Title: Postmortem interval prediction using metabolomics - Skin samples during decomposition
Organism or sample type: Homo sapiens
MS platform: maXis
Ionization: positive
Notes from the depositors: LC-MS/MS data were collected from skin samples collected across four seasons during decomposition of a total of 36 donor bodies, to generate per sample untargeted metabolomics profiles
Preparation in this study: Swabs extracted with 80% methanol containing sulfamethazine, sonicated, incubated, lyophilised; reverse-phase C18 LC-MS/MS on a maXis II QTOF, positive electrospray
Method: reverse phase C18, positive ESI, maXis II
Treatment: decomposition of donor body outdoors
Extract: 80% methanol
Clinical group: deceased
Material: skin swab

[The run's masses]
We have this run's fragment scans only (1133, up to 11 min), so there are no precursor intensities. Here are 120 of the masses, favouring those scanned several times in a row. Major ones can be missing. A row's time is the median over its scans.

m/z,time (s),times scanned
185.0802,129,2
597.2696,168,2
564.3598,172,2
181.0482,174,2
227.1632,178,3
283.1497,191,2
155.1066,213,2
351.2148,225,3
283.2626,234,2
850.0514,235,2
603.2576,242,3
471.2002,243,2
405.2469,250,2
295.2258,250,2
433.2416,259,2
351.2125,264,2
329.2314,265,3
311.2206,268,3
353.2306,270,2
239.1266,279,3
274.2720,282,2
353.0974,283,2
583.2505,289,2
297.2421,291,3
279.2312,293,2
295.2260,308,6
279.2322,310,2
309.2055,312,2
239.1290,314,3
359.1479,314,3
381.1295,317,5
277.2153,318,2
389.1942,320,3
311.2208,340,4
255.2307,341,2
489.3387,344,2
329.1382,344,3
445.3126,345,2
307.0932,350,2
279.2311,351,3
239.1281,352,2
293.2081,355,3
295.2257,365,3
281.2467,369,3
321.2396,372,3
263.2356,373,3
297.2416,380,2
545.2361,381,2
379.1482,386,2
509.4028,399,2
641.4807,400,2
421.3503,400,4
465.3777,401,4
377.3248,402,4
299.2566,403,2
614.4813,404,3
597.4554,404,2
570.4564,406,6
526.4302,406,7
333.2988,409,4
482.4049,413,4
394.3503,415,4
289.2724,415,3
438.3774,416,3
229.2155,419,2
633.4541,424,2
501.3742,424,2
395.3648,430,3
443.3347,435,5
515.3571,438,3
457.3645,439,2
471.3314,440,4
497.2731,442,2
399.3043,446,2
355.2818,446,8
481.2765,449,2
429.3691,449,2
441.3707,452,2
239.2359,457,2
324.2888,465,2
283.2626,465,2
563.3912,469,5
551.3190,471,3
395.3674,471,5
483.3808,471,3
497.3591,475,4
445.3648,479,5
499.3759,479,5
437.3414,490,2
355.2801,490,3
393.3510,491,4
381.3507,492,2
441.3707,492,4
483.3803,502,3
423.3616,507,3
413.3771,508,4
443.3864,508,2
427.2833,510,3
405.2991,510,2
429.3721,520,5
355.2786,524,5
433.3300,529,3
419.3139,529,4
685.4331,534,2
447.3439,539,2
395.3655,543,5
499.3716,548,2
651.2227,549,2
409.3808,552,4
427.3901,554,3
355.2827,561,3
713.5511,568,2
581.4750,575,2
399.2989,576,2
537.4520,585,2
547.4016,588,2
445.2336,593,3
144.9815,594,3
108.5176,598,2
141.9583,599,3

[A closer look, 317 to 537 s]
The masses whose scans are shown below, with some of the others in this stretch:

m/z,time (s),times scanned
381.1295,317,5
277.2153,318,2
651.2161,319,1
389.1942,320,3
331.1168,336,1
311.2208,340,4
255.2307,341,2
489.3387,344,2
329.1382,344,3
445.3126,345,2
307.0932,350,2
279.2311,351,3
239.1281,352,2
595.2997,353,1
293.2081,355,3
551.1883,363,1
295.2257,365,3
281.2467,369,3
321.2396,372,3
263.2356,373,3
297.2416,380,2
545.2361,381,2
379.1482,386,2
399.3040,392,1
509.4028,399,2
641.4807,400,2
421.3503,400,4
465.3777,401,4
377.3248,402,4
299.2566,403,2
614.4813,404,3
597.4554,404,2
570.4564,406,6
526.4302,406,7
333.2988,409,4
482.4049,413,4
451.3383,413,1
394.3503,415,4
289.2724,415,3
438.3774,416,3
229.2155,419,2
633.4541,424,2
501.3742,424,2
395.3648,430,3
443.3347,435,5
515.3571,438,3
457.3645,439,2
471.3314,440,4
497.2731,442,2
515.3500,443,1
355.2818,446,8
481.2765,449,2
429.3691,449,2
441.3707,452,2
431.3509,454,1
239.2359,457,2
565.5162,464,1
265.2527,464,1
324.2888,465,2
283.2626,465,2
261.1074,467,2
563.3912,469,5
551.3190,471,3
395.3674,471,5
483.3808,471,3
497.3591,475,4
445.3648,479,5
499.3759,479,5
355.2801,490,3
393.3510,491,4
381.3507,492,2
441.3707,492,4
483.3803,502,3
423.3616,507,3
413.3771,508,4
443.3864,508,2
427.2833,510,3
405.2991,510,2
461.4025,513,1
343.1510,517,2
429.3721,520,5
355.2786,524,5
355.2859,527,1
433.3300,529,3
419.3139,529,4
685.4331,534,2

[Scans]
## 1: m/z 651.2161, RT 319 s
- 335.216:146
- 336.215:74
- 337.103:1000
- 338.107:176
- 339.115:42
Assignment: The ion is C36H36NaO10+. Estimated probability 0.98.

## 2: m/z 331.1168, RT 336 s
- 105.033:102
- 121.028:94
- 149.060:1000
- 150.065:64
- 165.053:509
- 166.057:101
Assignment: Ion C18H19O6+, likely [M+H]+ of C18H18O6; structure open. Estimated probability 0.98.
Peaks: 165.053 = C9H9O3+; 149.060 = C9H9O2+; 121.028 = C7H5O2+; 105.033 = C7H5O+
Candidates for C18H18O6 [M+H]+, with the chance of each: 0.17 O=C(OCCOCCOC(=O)c1ccc(O)cc1)c1ccccc1 (in silico); 0.06 O=C(OCCOCCOC(=O)c1ccccc1O)c1ccccc1 (in silico); 0.77 something else

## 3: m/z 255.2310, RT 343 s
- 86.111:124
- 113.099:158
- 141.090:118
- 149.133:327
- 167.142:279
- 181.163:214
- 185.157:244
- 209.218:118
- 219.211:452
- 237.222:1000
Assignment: The ion is C16H31O2+. Estimated probability 0.97.
Peaks: 237.222 = C16H29O+ (loss of H2O); 219.211 = C16H27+ (loss of 2 H2O); 167.142 = C11H19O+ (loss of C5H12O); 141.090 = C8H13O2+

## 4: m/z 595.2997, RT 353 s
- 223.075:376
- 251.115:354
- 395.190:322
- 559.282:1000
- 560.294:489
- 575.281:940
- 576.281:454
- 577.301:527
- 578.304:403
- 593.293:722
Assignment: Losses from the precursor: 2 H2O to 559.282.

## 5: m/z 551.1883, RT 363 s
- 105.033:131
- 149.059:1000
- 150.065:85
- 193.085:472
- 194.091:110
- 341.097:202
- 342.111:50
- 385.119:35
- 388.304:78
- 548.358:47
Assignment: Ion C30H31O10+, likely [M+H]+ of C30H30O10; structure open. Estimated probability 0.96.
Peaks: 193.085 = C11H13O3+; 149.059 = C9H9O2+; 105.033 = C7H5O+
Candidates for C30H30O10 [M+H]+, with the chance of each: 0.22 O=C(OCCOCCOC(=O)c1ccccc1C(=O)OCCOCCOC(=O)c1ccccc1)c1ccccc1 (in silico); 0.78 something else

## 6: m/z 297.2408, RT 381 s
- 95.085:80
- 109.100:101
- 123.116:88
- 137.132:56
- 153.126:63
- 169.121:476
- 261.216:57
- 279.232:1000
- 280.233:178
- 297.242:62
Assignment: The ion is C18H33O3+. Estimated probability 1.00.
Peaks: 297.242 = C18H33O3+ (precursor); 279.232 = C18H31O2+ (loss of H2O); 169.121 = C10H17O2+; 153.126 = C10H17O+; 137.132 = C10H17+; 123.116 = C9H15+; 109.100 = C8H13+; 95.085 = C7H11+

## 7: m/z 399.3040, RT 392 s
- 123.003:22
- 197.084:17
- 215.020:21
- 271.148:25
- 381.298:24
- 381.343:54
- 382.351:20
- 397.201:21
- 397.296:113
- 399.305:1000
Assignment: Best ion formula, uncertain: C21H44NaO5+. Another ion of the same compound would help confirm this.

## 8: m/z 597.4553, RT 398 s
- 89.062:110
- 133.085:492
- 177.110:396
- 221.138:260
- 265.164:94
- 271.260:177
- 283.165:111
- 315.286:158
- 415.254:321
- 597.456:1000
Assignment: Ion C31H65O10+, likely [M+H]+ of C31H64O10; structure open. Estimated probability 0.92. Likely class: Organooxygen compounds.
Peaks: 597.456 = C31H65O10+ (precursor); 415.254 = C18H39O10+; 315.286 = C19H39O3+; 271.260 = C17H35O2+; 265.164 = C12H25O6+; 221.138 = C10H21O5+; 177.110 = C8H17O4+; 133.085 = C6H13O3+
Candidates for C31H64O10 [M+H]+, with the chance of each: 0.16 CCCCCCCCCCCCCOCCOCCOCCOCCOCCOCCOCCOCCOCCO; 0.05 CC(C)CCCCCCCCCCOCCOCCOCCOCCOCCOCCOCCOCCOCCO; 0.79 something else

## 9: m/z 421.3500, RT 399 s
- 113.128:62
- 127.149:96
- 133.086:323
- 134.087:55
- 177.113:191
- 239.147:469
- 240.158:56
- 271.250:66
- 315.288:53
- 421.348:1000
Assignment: The ion is C23H49O6+. May be an in-source fragment. Estimated probability 0.99.
Peaks: 421.348 = C23H49O6+ (precursor); 315.288 = C19H39O3+; 239.147 = C10H23O6+; 127.149 = C9H19+

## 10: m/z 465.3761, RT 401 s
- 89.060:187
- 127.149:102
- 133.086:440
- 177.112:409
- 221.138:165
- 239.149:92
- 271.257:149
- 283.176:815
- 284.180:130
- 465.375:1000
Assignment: Ion C25H53O7+, likely [M+H]+ of C25H52O7; structure open. Estimated probability 0.96.
Peaks: 465.375 = C25H53O7+ (precursor); 283.176 = C12H27O7+; 239.149 = C10H23O6+; 127.149 = C9H19+
Candidates for C25H52O7 [M+H]+, with the chance of each: 0.34 CCCCCCCCCCCCCOCCOCCOCCOCCOCCOCCO; 0.13 CC(C)CCCCCCCCCCOCCOCCOCCOCCOCCOCCO; 0.53 something else

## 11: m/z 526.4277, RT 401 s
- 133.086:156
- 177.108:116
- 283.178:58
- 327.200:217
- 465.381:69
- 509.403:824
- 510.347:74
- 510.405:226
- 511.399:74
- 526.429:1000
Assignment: The ion is C27H60NO8+. Estimated probability 0.92.
Peaks: 526.429 = C27H60NO8+ (precursor); 509.403 = C27H57O8+ (loss of NH3); 465.381 = C25H53O7+ (loss of C2H7NO); 327.200 = C14H31O8+

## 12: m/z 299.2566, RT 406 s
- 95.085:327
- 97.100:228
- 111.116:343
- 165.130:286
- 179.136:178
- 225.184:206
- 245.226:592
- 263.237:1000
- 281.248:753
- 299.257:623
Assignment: The ion is C18H35O3+. Estimated probability 0.99.
Peaks: 299.257 = C18H35O3+ (precursor); 281.248 = C18H33O2+ (loss of H2O); 263.237 = C18H31O+ (loss of 2 H2O); 245.226 = C18H29+ (loss of 3 H2O); 225.184 = C14H25O2+ (loss of C4H10O); 111.116 = C8H15+; 97.100 = C7H13+; 95.085 = C7H11+
Candidates for C18H34O3 [M+H]+, with the chance of each: 0.25 FA 18:1+1O, CCCCCCCCC1OC1CCCCCCCC(=O)O; 0.75 something else

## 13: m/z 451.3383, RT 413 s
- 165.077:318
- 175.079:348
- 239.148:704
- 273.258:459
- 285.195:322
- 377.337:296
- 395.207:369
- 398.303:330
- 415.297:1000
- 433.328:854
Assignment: Losses from the precursor: H2O to 433.328, C2H2O3 to 377.337.

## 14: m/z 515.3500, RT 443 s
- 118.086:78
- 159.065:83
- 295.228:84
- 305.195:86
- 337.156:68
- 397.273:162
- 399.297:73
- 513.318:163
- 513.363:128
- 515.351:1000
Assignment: Fragments with one fitting formula: 118.086 C5H12NO2+.

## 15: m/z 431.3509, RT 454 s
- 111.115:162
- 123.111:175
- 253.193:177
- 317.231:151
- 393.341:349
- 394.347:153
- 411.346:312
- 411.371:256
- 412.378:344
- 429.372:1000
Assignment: Losses from the precursor: HF to 411.346. Fragments with one fitting formula: 111.115 C8H15+.

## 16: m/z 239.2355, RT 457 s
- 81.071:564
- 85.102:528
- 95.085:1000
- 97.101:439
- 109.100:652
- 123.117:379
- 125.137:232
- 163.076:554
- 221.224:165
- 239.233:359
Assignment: The ion is C16H31O+. Estimated probability 1.00.
Peaks: 123.117 = C9H15+; 109.100 = C8H13+; 97.101 = C7H13+; 95.085 = C7H11+; 85.102 = C6H13+; 81.071 = C6H9+

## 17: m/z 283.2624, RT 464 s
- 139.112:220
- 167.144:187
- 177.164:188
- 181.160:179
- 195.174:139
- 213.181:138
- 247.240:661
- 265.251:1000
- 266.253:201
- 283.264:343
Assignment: The ion is C18H35O2+. Estimated probability 1.00.
Peaks: 283.264 = C18H35O2+ (precursor); 265.251 = C18H33O+ (loss of H2O); 247.240 = C18H31+ (loss of 2 H2O); 195.174 = C13H23O+ (loss of C5H12O); 181.160 = C12H21O+; 167.144 = C11H19O+; 139.112 = C9H15O+

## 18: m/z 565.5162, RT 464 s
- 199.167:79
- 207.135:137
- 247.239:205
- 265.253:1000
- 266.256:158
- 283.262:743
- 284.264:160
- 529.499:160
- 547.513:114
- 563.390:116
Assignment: The ion is C36H69O4+. Estimated probability 1.00.
Peaks: 547.513 = C36H67O3+ (loss of H2O); 529.499 = C36H65O2+ (loss of 2 H2O); 283.262 = C18H35O2+; 265.253 = C18H33O+; 199.167 = C12H23O2+

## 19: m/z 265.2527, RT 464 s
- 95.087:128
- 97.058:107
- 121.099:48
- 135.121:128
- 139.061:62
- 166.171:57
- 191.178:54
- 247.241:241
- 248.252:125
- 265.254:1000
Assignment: The ion is C18H33O+. Estimated probability 0.90.
Peaks: 265.254 = C18H33O+ (precursor); 247.241 = C18H31+ (loss of H2O); 191.178 = C14H23+ (loss of C4H10O); 95.087 = C7H11+

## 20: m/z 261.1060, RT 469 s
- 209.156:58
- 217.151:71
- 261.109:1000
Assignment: Best ion formula, uncertain: C13H18NaO4+. Another ion of the same compound would help confirm this.

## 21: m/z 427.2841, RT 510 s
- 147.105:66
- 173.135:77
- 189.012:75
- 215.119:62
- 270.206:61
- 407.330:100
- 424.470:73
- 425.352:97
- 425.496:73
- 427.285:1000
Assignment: Best ion formula, uncertain: C25H40NaO4+. Another ion of the same compound would help confirm this.

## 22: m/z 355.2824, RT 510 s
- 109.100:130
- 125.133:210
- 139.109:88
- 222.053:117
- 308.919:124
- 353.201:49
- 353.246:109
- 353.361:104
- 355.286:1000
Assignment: Best ion formula, uncertain: C21H39O4+.

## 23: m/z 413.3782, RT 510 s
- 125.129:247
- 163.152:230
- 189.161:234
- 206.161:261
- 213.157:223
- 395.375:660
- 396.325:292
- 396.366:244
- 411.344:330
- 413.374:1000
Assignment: The ion is C29H49O+. A better scan would help confirm this. Some main peaks are unassigned, so the spectrum may be mixed.

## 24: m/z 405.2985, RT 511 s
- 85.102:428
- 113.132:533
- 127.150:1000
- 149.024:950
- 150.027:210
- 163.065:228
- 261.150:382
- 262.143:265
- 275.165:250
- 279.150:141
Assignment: Ion C25H41O4+, likely [M+H]+ of C25H40O4; structure open.

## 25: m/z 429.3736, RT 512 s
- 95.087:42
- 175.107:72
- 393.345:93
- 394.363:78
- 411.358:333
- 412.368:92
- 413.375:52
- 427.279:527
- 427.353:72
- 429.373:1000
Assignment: Best ion formula, uncertain: C29H49O2+. A better scan would help confirm this.

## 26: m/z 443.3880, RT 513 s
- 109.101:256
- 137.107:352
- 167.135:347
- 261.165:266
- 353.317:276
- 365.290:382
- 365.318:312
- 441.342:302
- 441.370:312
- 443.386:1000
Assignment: Best ion formula, uncertain: C30H51O2+. A better scan would help confirm this. Some main peaks are unassigned, so the spectrum may be mixed.

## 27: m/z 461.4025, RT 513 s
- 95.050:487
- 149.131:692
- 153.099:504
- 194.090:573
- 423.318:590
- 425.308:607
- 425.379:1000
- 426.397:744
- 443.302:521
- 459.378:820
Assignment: Best ion formula, uncertain: C30H53O3+. A better scan would help confirm this. Some main peaks are unassigned, so the spectrum may be mixed.

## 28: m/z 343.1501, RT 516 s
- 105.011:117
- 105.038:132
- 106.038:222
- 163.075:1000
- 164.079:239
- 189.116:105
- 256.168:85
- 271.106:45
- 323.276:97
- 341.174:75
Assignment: Tentatively Di(propylene glycol) dibenzoate, CC(COCC(C)OC(=O)c1ccccc1)OC(=O)c1ccccc1 (C20H22O5, [M+H]+). A better scan would help confirm this. Estimated probability 0.69.
Peaks: 163.075 = C10H11O2+
Candidates for C20H22O5 [M+H]+, with the chance of each: 0.69 Di(propylene glycol) dibenzoate, CC(COCC(C)OC(=O)c1ccccc1)OC(=O)c1ccccc1; 0.04 2-(2-benzoyloxypropoxy)propyl benzoate, CC(COC(=O)c1ccccc1)OCC(C)OC(=O)c1ccccc1; 0.27 something else

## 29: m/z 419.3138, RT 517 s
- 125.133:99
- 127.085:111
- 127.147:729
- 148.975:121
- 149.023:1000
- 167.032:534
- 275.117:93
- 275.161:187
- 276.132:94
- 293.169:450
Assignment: Ion C26H43O4+, likely [M+H]+ of C26H42O4; structure open. Estimated probability 0.81.
Peaks: 167.032 = C8H7O4+; 149.023 = C8H5O3+; 127.147 = C9H19+; 125.133 = C9H17+

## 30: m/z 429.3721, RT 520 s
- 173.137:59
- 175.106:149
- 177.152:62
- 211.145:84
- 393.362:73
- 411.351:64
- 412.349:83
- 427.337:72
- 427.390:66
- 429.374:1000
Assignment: Best ion formula, uncertain: C29H49O2+. A better scan would help confirm this.

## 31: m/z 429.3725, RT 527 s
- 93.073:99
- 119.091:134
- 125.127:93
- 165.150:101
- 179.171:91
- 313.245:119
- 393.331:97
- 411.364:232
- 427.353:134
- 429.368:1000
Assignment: Best ion formula, uncertain: C29H49O2+.

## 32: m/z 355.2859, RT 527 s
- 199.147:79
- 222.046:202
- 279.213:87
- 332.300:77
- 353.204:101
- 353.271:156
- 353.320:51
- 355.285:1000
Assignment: Best ion formula, uncertain: C21H39O4+. A better scan would help confirm this.

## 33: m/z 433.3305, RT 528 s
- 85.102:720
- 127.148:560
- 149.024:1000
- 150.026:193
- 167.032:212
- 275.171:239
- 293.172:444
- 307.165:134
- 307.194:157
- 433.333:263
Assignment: Ion C27H45O4+, likely [M+H]+ of C27H44O4; structure open. Estimated probability 0.80.
Peaks: 433.333 = C27H45O4+ (precursor); 293.172 = C17H25O4+; 167.032 = C8H7O4+; 149.024 = C8H5O3+; 127.148 = C9H19+; 85.102 = C6H13+

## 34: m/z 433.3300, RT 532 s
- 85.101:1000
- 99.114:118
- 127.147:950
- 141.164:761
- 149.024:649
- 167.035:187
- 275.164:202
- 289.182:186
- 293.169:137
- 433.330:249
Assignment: Ion C27H45O4+, likely [M+H]+ of C27H44O4; structure open. Estimated probability 0.94. Likely class: Benzene and substituted derivatives.
Peaks: 433.330 = C27H45O4+ (precursor); 289.182 = C18H25O3+; 275.164 = C17H23O3+; 167.035 = C8H7O4+; 149.024 = C8H5O3+; 141.164 = C10H21+; 127.147 = C9H19+; 85.101 = C6H13+

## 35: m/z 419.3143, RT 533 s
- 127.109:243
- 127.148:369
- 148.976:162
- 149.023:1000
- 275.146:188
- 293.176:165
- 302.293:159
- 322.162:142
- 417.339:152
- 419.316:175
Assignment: Best ion formula, uncertain: C26H43O4+. Estimated probability 0.81.
Peaks: 419.316 = C26H43O4+ (precursor); 293.176 = C17H25O4+; 149.023 = C8H5O3+; 127.148 = C9H19+

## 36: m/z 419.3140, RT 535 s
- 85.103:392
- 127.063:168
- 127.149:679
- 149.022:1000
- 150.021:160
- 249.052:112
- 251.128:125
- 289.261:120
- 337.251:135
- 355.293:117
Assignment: Ion C26H43O4+, likely [M+H]+ of C26H42O4; structure open. Some main peaks are unassigned, so the spectrum may be mixed.

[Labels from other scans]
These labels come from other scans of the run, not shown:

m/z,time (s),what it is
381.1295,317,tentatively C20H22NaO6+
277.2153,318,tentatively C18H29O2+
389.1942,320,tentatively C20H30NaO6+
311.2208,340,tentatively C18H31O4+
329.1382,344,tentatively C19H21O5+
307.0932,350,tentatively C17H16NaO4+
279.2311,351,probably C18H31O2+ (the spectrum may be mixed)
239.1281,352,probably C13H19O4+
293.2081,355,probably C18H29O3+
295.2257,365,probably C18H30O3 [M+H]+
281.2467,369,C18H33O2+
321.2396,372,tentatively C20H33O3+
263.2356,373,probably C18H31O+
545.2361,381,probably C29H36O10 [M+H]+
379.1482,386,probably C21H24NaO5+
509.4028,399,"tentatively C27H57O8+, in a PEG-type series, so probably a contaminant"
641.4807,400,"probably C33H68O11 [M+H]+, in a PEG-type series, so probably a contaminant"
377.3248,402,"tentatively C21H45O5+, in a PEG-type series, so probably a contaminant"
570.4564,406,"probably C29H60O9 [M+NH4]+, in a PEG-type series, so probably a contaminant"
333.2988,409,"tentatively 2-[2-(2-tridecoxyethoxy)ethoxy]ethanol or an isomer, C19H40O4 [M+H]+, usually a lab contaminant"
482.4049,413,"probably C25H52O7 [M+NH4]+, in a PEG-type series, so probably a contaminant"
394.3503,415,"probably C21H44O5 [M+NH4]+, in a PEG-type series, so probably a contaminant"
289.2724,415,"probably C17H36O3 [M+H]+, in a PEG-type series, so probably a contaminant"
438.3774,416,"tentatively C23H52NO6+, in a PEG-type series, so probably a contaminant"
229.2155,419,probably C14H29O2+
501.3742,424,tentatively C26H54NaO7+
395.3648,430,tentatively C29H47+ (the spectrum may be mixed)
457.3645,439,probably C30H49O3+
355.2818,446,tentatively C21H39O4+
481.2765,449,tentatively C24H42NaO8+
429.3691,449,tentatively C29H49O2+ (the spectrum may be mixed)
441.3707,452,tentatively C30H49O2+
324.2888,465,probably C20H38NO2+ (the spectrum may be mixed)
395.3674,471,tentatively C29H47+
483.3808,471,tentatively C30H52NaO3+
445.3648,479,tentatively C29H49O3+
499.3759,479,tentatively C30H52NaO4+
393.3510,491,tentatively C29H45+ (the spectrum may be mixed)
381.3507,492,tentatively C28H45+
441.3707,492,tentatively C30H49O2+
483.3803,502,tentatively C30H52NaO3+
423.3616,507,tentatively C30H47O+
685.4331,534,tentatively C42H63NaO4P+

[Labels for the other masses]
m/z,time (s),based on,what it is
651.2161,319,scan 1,C36H36NaO10+
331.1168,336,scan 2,probably C18H18O6 [M+H]+
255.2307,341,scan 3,C16H31O2+
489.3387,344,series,"probably an ethoxylated polymer, one of a series 44.026 Da apart in neutral mass"
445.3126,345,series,"probably an ethoxylated polymer, one of a series 44.026 Da apart in neutral mass"
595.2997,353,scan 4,no label
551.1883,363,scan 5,probably C30H30O10 [M+H]+
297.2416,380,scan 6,C18H33O3+
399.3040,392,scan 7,tentatively C21H44NaO5+
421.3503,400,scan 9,"C23H49O6+, in a PEG-type series, so probably a contaminant"
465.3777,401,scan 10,"probably C25H52O7 [M+H]+, in a PEG-type series, so probably a contaminant"
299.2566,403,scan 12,C18H35O3+
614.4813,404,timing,"probably [M+NH4]+ of the molecule that gives 597.4554 (C31H64O10), in a PEG-type series, so probably a contaminant"
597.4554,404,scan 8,"probably C31H64O10 [M+H]+, in a PEG-type series, so probably a contaminant"
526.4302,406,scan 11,"C27H60NO8+, in a PEG-type series, so probably a contaminant"
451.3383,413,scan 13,no label
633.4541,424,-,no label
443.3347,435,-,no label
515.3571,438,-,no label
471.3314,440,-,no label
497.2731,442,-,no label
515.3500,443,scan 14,no label
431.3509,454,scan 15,no label
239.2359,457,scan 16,C16H31O+
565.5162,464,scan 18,C36H69O4+
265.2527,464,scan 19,C18H33O+
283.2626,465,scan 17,C18H35O2+
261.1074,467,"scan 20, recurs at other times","tentatively C13H18NaO4+ (perhaps background, or a peak's tail)"
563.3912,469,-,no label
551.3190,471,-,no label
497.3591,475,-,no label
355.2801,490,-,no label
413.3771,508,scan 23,probably C29H49O+ (the spectrum may be mixed)
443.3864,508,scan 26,tentatively C30H51O2+ (the spectrum may be mixed)
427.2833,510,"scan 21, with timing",probably [M+Na]+ of the molecule that gives 405.2991 (C25H40O4)
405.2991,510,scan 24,probably C25H40O4 [M+H]+
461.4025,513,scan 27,tentatively C30H53O3+ (the spectrum may be mixed)
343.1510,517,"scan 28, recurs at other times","tentatively Di(propylene glycol) dibenzoate, C20H22O5 [M+H]+, usually a lab contaminant (perhaps background, or a peak's tail)"
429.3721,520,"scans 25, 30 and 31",tentatively C29H49O2+
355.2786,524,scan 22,tentatively C21H39O4+
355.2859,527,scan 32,tentatively C21H39O4+
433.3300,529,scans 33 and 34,probably C27H44O4 [M+H]+
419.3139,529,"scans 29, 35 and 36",probably C26H42O4 [M+H]+

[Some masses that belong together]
- At 404 s, 2 masses probably come from one molecule, C31H64O10, in a PEG-type series, so probably a contaminant: 597.4554 [M+H]+ and 614.4813 [M+NH4]+.
- At 510 s, 2 masses probably come from one molecule, C25H40O4: 405.2991 [M+H]+ and 427.2833 [M+Na]+.